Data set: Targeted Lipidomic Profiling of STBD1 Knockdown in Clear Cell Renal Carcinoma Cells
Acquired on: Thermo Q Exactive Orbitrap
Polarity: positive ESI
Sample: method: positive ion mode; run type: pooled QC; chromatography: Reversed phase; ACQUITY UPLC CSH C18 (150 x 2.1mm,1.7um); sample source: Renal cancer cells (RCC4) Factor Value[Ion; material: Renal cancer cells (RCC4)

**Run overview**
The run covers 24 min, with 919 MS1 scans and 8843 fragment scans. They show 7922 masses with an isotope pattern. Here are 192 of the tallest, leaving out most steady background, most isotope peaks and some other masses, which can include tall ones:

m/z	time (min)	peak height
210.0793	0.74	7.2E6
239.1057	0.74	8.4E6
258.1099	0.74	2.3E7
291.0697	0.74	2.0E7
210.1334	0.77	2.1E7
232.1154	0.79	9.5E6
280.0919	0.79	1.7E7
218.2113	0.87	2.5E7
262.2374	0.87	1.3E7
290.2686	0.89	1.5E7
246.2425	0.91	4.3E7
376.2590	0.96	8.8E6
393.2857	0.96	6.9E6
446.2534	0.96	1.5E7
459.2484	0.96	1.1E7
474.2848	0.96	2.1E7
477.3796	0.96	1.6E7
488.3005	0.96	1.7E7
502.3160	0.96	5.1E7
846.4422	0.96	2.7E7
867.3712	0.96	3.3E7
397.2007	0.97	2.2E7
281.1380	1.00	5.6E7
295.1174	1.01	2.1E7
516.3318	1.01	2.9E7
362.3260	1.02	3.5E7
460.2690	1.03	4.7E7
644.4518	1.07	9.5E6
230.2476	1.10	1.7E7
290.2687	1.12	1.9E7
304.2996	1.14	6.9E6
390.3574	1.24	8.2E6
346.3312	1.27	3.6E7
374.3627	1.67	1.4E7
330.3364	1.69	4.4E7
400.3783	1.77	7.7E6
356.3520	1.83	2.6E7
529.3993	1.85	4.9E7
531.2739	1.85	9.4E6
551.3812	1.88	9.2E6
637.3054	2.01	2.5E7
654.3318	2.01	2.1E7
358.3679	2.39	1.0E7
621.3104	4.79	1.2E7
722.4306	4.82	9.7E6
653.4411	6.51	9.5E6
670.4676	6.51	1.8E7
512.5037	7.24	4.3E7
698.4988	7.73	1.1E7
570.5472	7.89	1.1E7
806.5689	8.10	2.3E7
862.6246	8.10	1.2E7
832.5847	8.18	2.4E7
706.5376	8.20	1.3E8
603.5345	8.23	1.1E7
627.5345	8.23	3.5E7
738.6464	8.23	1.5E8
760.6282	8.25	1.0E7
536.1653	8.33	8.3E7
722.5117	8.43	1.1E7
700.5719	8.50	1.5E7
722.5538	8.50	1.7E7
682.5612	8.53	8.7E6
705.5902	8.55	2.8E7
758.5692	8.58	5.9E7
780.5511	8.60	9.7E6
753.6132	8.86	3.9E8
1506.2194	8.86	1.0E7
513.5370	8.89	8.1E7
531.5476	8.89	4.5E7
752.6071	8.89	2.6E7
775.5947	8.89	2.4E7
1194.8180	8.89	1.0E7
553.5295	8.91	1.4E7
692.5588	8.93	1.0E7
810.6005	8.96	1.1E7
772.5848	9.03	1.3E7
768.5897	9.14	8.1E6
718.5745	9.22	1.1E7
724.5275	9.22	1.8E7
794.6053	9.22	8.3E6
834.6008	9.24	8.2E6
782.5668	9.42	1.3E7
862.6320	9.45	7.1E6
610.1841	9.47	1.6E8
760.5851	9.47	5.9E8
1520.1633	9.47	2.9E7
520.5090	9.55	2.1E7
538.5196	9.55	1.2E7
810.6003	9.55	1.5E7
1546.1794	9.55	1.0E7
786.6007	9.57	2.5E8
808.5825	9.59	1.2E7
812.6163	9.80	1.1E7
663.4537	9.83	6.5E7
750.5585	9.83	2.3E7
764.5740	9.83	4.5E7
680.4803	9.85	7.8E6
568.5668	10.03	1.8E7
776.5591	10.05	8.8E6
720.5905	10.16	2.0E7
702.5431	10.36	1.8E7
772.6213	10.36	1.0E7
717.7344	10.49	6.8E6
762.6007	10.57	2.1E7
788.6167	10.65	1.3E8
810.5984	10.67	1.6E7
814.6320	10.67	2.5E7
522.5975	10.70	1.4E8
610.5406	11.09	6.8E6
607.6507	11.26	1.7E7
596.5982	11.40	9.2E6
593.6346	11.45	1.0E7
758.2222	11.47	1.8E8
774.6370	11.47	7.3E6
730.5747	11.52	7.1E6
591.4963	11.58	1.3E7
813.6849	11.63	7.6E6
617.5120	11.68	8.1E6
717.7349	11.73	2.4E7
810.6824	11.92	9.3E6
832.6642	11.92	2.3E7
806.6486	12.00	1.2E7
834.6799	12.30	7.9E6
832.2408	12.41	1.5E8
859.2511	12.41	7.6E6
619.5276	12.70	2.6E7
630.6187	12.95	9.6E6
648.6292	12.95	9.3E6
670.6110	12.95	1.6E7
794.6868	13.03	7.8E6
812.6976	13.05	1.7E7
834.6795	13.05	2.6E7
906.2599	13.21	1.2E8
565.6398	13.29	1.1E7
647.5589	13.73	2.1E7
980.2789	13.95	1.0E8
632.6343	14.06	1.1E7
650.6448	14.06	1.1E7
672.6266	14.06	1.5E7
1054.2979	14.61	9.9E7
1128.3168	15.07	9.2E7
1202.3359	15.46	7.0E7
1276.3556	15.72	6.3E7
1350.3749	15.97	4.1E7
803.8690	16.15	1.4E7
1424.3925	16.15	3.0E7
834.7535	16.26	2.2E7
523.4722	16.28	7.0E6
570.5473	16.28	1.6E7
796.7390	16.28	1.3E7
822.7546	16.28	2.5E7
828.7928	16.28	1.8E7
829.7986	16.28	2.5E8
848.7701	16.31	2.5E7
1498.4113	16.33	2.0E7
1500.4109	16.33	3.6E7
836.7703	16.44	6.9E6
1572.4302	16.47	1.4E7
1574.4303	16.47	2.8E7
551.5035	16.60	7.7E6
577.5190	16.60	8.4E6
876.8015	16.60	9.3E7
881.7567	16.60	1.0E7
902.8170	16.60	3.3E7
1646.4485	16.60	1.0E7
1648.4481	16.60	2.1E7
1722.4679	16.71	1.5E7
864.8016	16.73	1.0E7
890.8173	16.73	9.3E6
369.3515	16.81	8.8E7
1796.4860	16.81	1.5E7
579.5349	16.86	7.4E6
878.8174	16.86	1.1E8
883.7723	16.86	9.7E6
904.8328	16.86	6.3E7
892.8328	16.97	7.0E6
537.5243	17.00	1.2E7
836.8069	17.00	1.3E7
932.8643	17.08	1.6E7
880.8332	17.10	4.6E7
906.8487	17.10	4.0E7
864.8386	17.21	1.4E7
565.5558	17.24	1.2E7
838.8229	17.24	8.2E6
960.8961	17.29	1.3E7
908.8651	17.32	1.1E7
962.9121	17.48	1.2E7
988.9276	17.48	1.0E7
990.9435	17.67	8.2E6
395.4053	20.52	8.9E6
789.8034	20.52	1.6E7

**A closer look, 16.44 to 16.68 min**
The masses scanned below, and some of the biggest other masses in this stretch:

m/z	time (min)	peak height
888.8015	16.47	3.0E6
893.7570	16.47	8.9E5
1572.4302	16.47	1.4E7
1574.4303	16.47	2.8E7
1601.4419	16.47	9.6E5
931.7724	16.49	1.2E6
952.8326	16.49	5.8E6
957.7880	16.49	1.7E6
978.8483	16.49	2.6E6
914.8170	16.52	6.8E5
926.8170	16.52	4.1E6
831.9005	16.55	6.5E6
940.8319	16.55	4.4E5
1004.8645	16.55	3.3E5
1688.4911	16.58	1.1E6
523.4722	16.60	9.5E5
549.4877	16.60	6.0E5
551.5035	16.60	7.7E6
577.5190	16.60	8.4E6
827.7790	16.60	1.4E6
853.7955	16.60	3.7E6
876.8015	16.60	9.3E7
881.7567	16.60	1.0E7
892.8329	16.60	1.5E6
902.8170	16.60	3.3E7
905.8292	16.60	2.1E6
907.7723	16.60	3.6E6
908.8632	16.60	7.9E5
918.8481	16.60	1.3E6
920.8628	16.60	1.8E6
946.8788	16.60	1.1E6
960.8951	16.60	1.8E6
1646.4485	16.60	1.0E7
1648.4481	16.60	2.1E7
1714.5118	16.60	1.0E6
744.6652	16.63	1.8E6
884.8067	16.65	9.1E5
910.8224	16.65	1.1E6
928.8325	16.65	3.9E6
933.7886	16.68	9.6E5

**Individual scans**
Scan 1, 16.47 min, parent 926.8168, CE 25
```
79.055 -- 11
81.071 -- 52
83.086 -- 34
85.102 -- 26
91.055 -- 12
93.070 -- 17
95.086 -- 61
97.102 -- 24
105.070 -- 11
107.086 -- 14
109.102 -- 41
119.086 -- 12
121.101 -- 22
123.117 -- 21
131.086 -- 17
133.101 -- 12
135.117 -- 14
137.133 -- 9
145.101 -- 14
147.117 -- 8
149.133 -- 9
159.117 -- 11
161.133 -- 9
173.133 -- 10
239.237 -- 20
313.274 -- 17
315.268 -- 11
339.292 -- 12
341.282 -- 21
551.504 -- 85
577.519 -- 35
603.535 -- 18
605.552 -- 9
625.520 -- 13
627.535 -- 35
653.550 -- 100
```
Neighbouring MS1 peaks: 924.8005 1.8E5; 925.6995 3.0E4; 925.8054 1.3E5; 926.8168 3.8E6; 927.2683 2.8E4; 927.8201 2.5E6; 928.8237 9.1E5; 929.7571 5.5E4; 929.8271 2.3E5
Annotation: Level 3: TG 56:5 | C59H104O6 | [M+NH4]+. Only the total of carbons and double bonds is known.
Peak formulas, by exact mass: 625.520 C41H69O4+ | 605.552 C39H73O4+ | 603.535 C39H71O4+ | 339.292 C21H39O3+ | 313.274 C19H37O3+ | 173.133 C13H17+ | 161.133 C12H17+ | 159.117 C12H15+ | 149.133 C11H17+ | 147.117 C11H15+ | 145.101 C11H13+ | 137.133 C10H17+ | 135.117 C10H15+ | 133.101 C10H13+ | 131.086 C10H11+ | 123.117 C9H15+ | 121.101 C9H13+ | 119.086 C9H11+ | 109.102 C8H13+ | 107.086 C8H11+ | 105.070 C8H9+ | 97.102 C7H13+ | 95.086 C7H11+ | 93.070 C7H9+ | 91.055 C7H7+ | 85.102 C6H13+ | 83.086 C6H11+ | 81.071 C6H9+ | 79.055 C6H7+

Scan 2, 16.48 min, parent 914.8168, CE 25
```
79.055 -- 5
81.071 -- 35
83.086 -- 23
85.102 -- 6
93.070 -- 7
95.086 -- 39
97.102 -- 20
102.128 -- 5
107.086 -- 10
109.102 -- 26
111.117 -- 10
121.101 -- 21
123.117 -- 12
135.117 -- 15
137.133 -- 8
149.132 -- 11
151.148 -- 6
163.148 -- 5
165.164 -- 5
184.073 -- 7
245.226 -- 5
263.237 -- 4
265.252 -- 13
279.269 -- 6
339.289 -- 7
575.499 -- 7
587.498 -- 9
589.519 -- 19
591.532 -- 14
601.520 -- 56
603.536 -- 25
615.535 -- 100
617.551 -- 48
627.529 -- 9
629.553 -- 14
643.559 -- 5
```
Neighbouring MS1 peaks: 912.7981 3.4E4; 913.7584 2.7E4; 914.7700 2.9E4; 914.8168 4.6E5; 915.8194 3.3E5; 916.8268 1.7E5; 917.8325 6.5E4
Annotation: triacylglycerol; TG 55:4; C58H104O6; [M+NH4]+.
Peak formulas, by exact mass: 629.553 C41H73O4+ | 603.536 C39H71O4+ | 601.520 C39H69O4+ | 279.269 C19H35O+ | 165.164 C12H21+ | 163.148 C12H19+ | 151.148 C11H19+ | 149.132 C11H17+ | 137.133 C10H17+ | 135.117 C10H15+ | 123.117 C9H15+ | 121.101 C9H13+ | 111.117 C8H15+ | 109.102 C8H13+ | 107.086 C8H11+ | 102.128 C6H16N+ | 97.102 C7H13+ | 95.086 C7H11+ | 93.070 C7H9+ | 85.102 C6H13+ | 83.086 C6H11+ | 81.071 C6H9+ | 79.055 C6H7+

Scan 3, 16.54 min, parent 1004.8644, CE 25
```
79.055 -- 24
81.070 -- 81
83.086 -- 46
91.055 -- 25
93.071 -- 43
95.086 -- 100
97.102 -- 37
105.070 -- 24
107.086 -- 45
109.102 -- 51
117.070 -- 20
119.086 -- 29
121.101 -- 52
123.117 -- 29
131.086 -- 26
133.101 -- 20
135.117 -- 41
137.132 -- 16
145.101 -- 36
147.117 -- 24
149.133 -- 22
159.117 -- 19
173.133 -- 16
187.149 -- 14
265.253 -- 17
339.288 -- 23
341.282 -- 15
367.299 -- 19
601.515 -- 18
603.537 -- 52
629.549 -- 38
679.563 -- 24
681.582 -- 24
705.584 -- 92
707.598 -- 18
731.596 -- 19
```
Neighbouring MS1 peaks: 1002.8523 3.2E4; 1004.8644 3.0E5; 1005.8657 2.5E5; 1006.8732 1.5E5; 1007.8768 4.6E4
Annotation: Ion formula C65H114NO6+; adduct and structure open. Estimated probability 0.97. Class: Glycerolipids.
Peak formulas, by exact mass: 707.598 C47H79O4+ | 705.584 C47H77O4+ | 603.537 C39H71O4+ | 265.253 C18H33O+ | 187.149 C14H19+ | 173.133 C13H17+ | 159.117 C12H15+ | 149.133 C11H17+ | 147.117 C11H15+ | 145.101 C11H13+ | 137.132 C10H17+ | 135.117 C10H15+ | 133.101 C10H13+ | 131.086 C10H11+ | 123.117 C9H15+ | 121.101 C9H13+ | 119.086 C9H11+ | 117.070 C9H9+ | 109.102 C8H13+ | 107.086 C8H11+ | 105.070 C8H9+ | 97.102 C7H13+ | 95.086 C7H11+ | 93.071 C7H9+ | 91.055 C7H7+ | 83.086 C6H11+ | 81.070 C6H9+ | 79.055 C6H7+

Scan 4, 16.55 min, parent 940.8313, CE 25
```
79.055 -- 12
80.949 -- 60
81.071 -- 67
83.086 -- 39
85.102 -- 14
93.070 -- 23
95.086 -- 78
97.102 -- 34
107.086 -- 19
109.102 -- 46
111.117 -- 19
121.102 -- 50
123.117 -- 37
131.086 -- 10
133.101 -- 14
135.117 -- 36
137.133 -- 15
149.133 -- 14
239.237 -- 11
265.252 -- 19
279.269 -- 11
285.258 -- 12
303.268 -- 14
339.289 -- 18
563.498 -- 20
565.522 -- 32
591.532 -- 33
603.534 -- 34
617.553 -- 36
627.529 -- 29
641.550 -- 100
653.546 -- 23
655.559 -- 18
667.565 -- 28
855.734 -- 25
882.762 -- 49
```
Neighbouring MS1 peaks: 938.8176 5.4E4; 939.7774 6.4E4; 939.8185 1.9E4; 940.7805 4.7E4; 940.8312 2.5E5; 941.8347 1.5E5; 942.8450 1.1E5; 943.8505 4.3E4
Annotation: Tentative composition C60H110NO6+. Estimated probability 0.89. Class: Glycerolipids.
Peak formulas, by exact mass: 855.734 C54H97NO6+• | 617.553 C40H73O4+ | 565.522 C36H69O4+ | 279.269 C19H35O+ | 149.133 C11H17+ | 137.133 C10H17+ | 135.117 C10H15+ | 133.101 C10H13+ | 131.086 C10H11+ | 123.117 C9H15+ | 121.102 C9H13+ | 111.117 C8H15+ | 109.102 C8H13+ | 107.086 C8H11+ | 97.102 C7H13+ | 95.086 C7H11+ | 93.070 C7H9+ | 85.102 C6H13+ | 83.086 C6H11+ | 81.071 C6H9+ | 79.055 C6H7+

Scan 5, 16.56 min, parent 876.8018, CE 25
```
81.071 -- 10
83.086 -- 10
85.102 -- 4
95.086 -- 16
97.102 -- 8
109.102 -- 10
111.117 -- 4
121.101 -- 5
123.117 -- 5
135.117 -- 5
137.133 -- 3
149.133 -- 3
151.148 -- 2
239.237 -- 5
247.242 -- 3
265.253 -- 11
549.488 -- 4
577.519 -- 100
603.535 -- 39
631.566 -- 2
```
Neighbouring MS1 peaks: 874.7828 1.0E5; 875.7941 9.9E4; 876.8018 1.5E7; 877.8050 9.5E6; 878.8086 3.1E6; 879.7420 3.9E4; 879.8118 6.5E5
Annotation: Level 3: TG 52:2 | C55H102O6 | [M+NH4]+. Only the total of carbons and double bonds is known.
Peak formulas, by exact mass: 135.117 C10H15+ | 123.117 C9H15+ | 121.101 C9H13+ | 111.117 C8H15+ | 109.102 C8H13+ | 97.102 C7H13+ | 95.086 C7H11+ | 85.102 C6H13+ | 83.086 C6H11+ | 81.071 C6H9+

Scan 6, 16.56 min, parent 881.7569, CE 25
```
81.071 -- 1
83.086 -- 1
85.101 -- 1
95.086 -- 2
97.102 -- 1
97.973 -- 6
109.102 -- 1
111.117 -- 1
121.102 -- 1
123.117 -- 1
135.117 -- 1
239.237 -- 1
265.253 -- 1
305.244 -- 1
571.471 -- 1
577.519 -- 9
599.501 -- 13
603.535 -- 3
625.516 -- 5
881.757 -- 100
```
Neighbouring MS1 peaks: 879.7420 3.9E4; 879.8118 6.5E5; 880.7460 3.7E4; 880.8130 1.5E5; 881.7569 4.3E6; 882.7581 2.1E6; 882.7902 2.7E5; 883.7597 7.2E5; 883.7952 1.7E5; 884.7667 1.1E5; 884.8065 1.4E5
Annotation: Elutes with scan 5, and the two masses fit one molecule, C55H102O6, as [M+NH4]+ there and [M+Na]+ here. So this ion is probably C55H102NaO6+.

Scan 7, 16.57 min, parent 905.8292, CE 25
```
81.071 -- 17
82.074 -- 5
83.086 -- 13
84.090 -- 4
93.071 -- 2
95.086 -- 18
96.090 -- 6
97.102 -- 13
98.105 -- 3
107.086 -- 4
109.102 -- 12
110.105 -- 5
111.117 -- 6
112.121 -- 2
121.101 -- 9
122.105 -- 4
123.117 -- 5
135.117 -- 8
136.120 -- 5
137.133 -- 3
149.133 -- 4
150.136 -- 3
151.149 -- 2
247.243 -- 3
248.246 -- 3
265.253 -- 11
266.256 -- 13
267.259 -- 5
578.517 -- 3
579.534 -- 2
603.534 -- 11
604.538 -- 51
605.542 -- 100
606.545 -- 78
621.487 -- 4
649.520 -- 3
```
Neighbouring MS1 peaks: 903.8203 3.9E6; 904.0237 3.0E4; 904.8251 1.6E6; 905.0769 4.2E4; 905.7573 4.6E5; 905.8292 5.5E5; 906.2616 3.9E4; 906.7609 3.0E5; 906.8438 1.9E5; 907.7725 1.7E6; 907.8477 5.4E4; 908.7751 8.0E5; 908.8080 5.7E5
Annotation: Ion formula C56H109N2O6+; adduct and structure open. This ion alone may not settle the call. Estimated probability 0.97.
Peak formulas, by exact mass: 605.542 C38H71NO4+• | 603.534 C34H71N2O6+ | 265.253 C18H33O+ | 149.133 C11H17+ | 135.117 C10H15+ | 123.117 C9H15+ | 121.101 C9H13+ | 111.117 C8H15+ | 109.102 C8H13+ | 97.102 C7H13+ | 95.086 C7H11+ | 83.086 C6H11+ | 81.071 C6H9+

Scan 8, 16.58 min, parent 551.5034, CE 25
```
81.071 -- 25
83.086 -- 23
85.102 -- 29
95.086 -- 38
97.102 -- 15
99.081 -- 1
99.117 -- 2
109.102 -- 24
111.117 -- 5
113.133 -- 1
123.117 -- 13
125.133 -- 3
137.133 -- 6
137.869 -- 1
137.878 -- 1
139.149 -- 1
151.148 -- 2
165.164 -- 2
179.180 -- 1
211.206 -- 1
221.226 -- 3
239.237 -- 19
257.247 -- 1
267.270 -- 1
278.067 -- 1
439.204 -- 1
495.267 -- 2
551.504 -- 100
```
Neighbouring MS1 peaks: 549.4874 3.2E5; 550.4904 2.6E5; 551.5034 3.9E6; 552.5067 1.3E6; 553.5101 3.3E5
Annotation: Ion formula C35H67O4+; adduct and structure open. Estimated probability 1.00. Class: Glycerolipids.
Peak formulas, by exact mass: 551.504 C35H67O4+ (precursor) | 239.237 C16H31O+ | 165.164 C12H21+ | 151.148 C11H19+ | 137.133 C10H17+ | 125.133 C9H17+ | 123.117 C9H15+ | 111.117 C8H15+ | 109.102 C8H13+ | 99.117 C7H15+ | 97.102 C7H13+ | 95.086 C7H11+ | 85.102 C6H13+ | 83.086 C6H11+ | 81.071 C6H9+

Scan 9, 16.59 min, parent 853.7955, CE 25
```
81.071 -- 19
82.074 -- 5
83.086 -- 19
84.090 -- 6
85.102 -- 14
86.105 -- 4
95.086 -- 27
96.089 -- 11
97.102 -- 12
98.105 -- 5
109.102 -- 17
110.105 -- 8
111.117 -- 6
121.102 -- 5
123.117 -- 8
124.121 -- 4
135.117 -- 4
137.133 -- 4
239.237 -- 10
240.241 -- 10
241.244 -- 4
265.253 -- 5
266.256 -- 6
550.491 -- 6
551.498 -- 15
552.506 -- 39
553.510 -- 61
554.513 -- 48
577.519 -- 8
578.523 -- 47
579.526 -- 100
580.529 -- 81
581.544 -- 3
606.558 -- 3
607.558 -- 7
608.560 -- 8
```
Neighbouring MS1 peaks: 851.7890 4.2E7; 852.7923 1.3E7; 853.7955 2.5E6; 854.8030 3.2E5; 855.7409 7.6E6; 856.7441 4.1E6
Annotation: Ion formula C52H105N2O6+; adduct and structure open. This ion alone may not settle the call. Estimated probability 0.93.
Peak formulas, by exact mass: 577.519 C32H69N2O6+ | 265.253 C18H33O+ | 239.237 C16H31O+ | 137.133 C10H17+ | 135.117 C10H15+ | 123.117 C9H15+ | 121.102 C9H13+ | 111.117 C8H15+ | 109.102 C8H13+ | 97.102 C7H13+ | 95.086 C7H11+ | 85.102 C6H13+ | 83.086 C6H11+ | 81.071 C6H9+

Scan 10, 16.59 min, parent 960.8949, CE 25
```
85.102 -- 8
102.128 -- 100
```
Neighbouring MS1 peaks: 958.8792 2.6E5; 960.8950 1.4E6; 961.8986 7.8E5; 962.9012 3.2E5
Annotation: Tentative composition C61H118NO6+. Estimated probability 0.59.
Peak formulas, by exact mass: 85.102 C6H13+

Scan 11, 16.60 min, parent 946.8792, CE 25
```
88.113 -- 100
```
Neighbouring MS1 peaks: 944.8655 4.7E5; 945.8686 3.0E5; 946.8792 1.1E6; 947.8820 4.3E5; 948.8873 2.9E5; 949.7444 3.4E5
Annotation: Tentative composition C60H116NO6+. A better scan would help confirm this. Estimated probability 0.70.

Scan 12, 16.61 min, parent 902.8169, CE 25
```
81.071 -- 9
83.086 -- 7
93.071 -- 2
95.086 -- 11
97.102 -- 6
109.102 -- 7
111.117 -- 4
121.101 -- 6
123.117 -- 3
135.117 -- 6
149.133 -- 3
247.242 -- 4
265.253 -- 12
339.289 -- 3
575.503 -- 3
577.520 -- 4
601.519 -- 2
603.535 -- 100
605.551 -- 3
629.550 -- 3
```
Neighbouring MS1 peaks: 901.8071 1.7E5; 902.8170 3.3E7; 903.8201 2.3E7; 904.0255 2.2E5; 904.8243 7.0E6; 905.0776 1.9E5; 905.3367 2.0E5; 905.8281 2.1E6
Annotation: triacylglycerol; TG 54:3; C57H104O6; [M+NH4]+.
Peak formulas, by exact mass: 135.117 C10H15+ | 121.101 C9H13+ | 109.102 C8H13+ | 97.102 C7H13+ | 95.086 C7H11+ | 83.086 C6H11+ | 81.071 C6H9+

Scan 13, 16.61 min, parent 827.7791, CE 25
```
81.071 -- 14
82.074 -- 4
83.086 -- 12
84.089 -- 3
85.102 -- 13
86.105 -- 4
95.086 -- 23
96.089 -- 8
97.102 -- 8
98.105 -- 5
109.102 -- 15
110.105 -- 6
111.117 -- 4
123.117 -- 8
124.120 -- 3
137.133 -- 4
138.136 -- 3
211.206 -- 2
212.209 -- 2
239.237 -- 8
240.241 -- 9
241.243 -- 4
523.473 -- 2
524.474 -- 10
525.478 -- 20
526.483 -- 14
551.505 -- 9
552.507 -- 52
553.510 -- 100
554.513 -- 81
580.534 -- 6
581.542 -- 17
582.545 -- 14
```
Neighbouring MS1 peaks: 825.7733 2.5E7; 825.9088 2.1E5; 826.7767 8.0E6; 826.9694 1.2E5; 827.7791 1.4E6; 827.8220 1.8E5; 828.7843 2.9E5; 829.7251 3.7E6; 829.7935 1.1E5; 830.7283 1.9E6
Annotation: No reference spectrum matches. No formula scored well. Fragments with one fitting formula: 123.117 C9H15+, 109.102 C8H13+, 97.102 C7H13+, 95.086 C7H11+, 85.102 C6H13+, 83.086 C6H11+, 81.071 C6H9+.

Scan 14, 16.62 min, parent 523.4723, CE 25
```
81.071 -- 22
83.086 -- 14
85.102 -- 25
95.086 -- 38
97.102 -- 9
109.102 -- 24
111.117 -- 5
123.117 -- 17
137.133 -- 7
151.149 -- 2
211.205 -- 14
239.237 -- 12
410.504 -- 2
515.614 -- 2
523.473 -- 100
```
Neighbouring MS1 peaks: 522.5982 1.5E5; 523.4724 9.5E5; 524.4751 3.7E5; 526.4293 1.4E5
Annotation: Tentative composition C33H63O4+. Estimated probability 0.66.
Peak formulas, by exact mass: 523.473 C33H63O4+ (precursor) | 151.149 C11H19+ | 137.133 C10H17+ | 123.117 C9H15+ | 111.117 C8H15+ | 109.102 C8H13+ | 97.102 C7H13+ | 95.086 C7H11+ | 85.102 C6H13+ | 83.086 C6H11+ | 81.071 C6H9+

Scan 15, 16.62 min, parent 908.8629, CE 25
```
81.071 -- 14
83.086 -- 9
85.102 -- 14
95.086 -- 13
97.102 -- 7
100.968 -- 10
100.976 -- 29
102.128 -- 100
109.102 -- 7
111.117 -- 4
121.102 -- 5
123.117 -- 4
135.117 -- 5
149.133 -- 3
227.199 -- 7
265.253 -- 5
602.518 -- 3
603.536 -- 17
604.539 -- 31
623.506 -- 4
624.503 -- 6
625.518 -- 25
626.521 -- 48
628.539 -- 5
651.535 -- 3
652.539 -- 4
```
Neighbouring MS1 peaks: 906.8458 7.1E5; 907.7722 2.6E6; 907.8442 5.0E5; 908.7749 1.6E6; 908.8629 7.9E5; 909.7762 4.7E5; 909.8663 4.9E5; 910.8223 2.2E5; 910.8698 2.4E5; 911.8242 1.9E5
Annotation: Tentative composition C57H114NO6+. The spectrum may be mixed.

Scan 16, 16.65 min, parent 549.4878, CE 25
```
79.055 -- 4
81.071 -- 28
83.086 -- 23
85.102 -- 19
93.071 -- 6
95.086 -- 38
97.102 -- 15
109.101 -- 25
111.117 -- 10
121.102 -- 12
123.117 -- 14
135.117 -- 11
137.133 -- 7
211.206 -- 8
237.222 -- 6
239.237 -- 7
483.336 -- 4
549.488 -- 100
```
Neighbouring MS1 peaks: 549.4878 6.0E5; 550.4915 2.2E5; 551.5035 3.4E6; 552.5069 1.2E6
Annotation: Ion formula C35H65O4+; adduct and structure open. Estimated probability 1.00. Class: Glycerolipids.
Peak formulas, by exact mass: 549.488 C35H65O4+ (precursor) | 237.222 C16H29O+ | 211.206 C14H27O+ | 137.133 C10H17+ | 135.117 C10H15+ | 123.117 C9H15+ | 121.102 C9H13+ | 111.117 C8H15+ | 109.101 C8H13+ | 97.102 C7H13+ | 95.086 C7H11+ | 93.071 C7H9+ | 85.102 C6H13+ | 83.086 C6H11+ | 81.071 C6H9+ | 79.055 C6H7+

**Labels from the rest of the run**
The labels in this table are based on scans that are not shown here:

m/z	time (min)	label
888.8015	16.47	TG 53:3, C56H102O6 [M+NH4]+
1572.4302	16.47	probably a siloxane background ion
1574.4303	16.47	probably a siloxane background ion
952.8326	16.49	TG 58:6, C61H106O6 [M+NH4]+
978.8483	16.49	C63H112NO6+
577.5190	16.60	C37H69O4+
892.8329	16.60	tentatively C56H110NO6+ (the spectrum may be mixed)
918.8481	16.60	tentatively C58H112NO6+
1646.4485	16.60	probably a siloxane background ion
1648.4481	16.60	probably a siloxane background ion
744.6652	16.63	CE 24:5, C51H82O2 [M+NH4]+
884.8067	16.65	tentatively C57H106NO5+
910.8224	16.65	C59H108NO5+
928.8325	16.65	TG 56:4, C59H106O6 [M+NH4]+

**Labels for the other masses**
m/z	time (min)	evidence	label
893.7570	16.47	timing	probably [M+Na]+ of the molecule that gives 888.8015 (TG 53:3)
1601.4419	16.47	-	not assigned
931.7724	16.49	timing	probably [M+Na]+ of the molecule that gives 926.8170 (TG 56:5)
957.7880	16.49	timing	probably [M+Na]+ of the molecule that gives 952.8326 (TG 58:6)
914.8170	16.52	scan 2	TG 55:4, C58H104O6 [M+NH4]+
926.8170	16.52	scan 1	TG 56:5, C59H104O6 [M+NH4]+
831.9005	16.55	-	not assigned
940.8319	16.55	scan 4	tentatively C60H110NO6+
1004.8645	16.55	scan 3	C65H114NO6+
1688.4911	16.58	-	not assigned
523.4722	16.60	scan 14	tentatively C33H63O4+
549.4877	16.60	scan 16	C35H65O4+
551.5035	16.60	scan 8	C35H67O4+
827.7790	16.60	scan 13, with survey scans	probably an isotope peak of 824.7701
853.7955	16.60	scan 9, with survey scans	probably an isotope peak of 850.7859, and not the ion that its scan alone suggests
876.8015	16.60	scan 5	TG 52:2, C55H102O6 [M+NH4]+
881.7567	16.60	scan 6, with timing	probably [M+Na]+ of the molecule that gives 876.8015 (TG 52:2)
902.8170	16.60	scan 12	TG 54:3, C57H104O6 [M+NH4]+
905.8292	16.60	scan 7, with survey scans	probably an isotope peak of 902.8170, and not the ion that its scan alone suggests
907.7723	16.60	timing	probably [M+Na]+ of the molecule that gives 902.8170 (TG 54:3)
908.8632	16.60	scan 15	tentatively C57H114NO6+ (the spectrum may be mixed)
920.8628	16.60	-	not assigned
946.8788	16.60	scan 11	tentatively C60H116NO6+
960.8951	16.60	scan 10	tentatively C61H118NO6+
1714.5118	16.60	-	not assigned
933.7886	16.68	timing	probably [M+Na]+ of the molecule that gives 928.8325 (TG 56:4)

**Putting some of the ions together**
- At 16.47 min, 2 masses probably come from one molecule, TG 53:3 (C56H102O6): 888.8015 [M+NH4]+ and 893.7570 [M+Na]+.
- At 16.49 min, 2 masses probably come from one molecule, TG 58:6 (C61H106O6): 952.8326 [M+NH4]+ and 957.7880 [M+Na]+.
- At 16.52 min, 2 masses probably come from one molecule, TG 56:5 (C59H104O6): 926.8170 [M+NH4]+ and 931.7724 [M+Na]+.
- At 16.60 min, 2 masses probably come from one molecule, TG 52:2 (C55H102O6): 876.8015 [M+NH4]+ and 881.7567 [M+Na]+.
- At 16.60 min, 2 masses probably come from one molecule, TG 54:3 (C57H104O6): 902.8170 [M+NH4]+ and 907.7723 [M+Na]+.
- At 16.65 min, 2 masses probably come from one molecule, TG 56:4 (C59H106O6): 928.8325 [M+NH4]+ and 933.7886 [M+Na]+.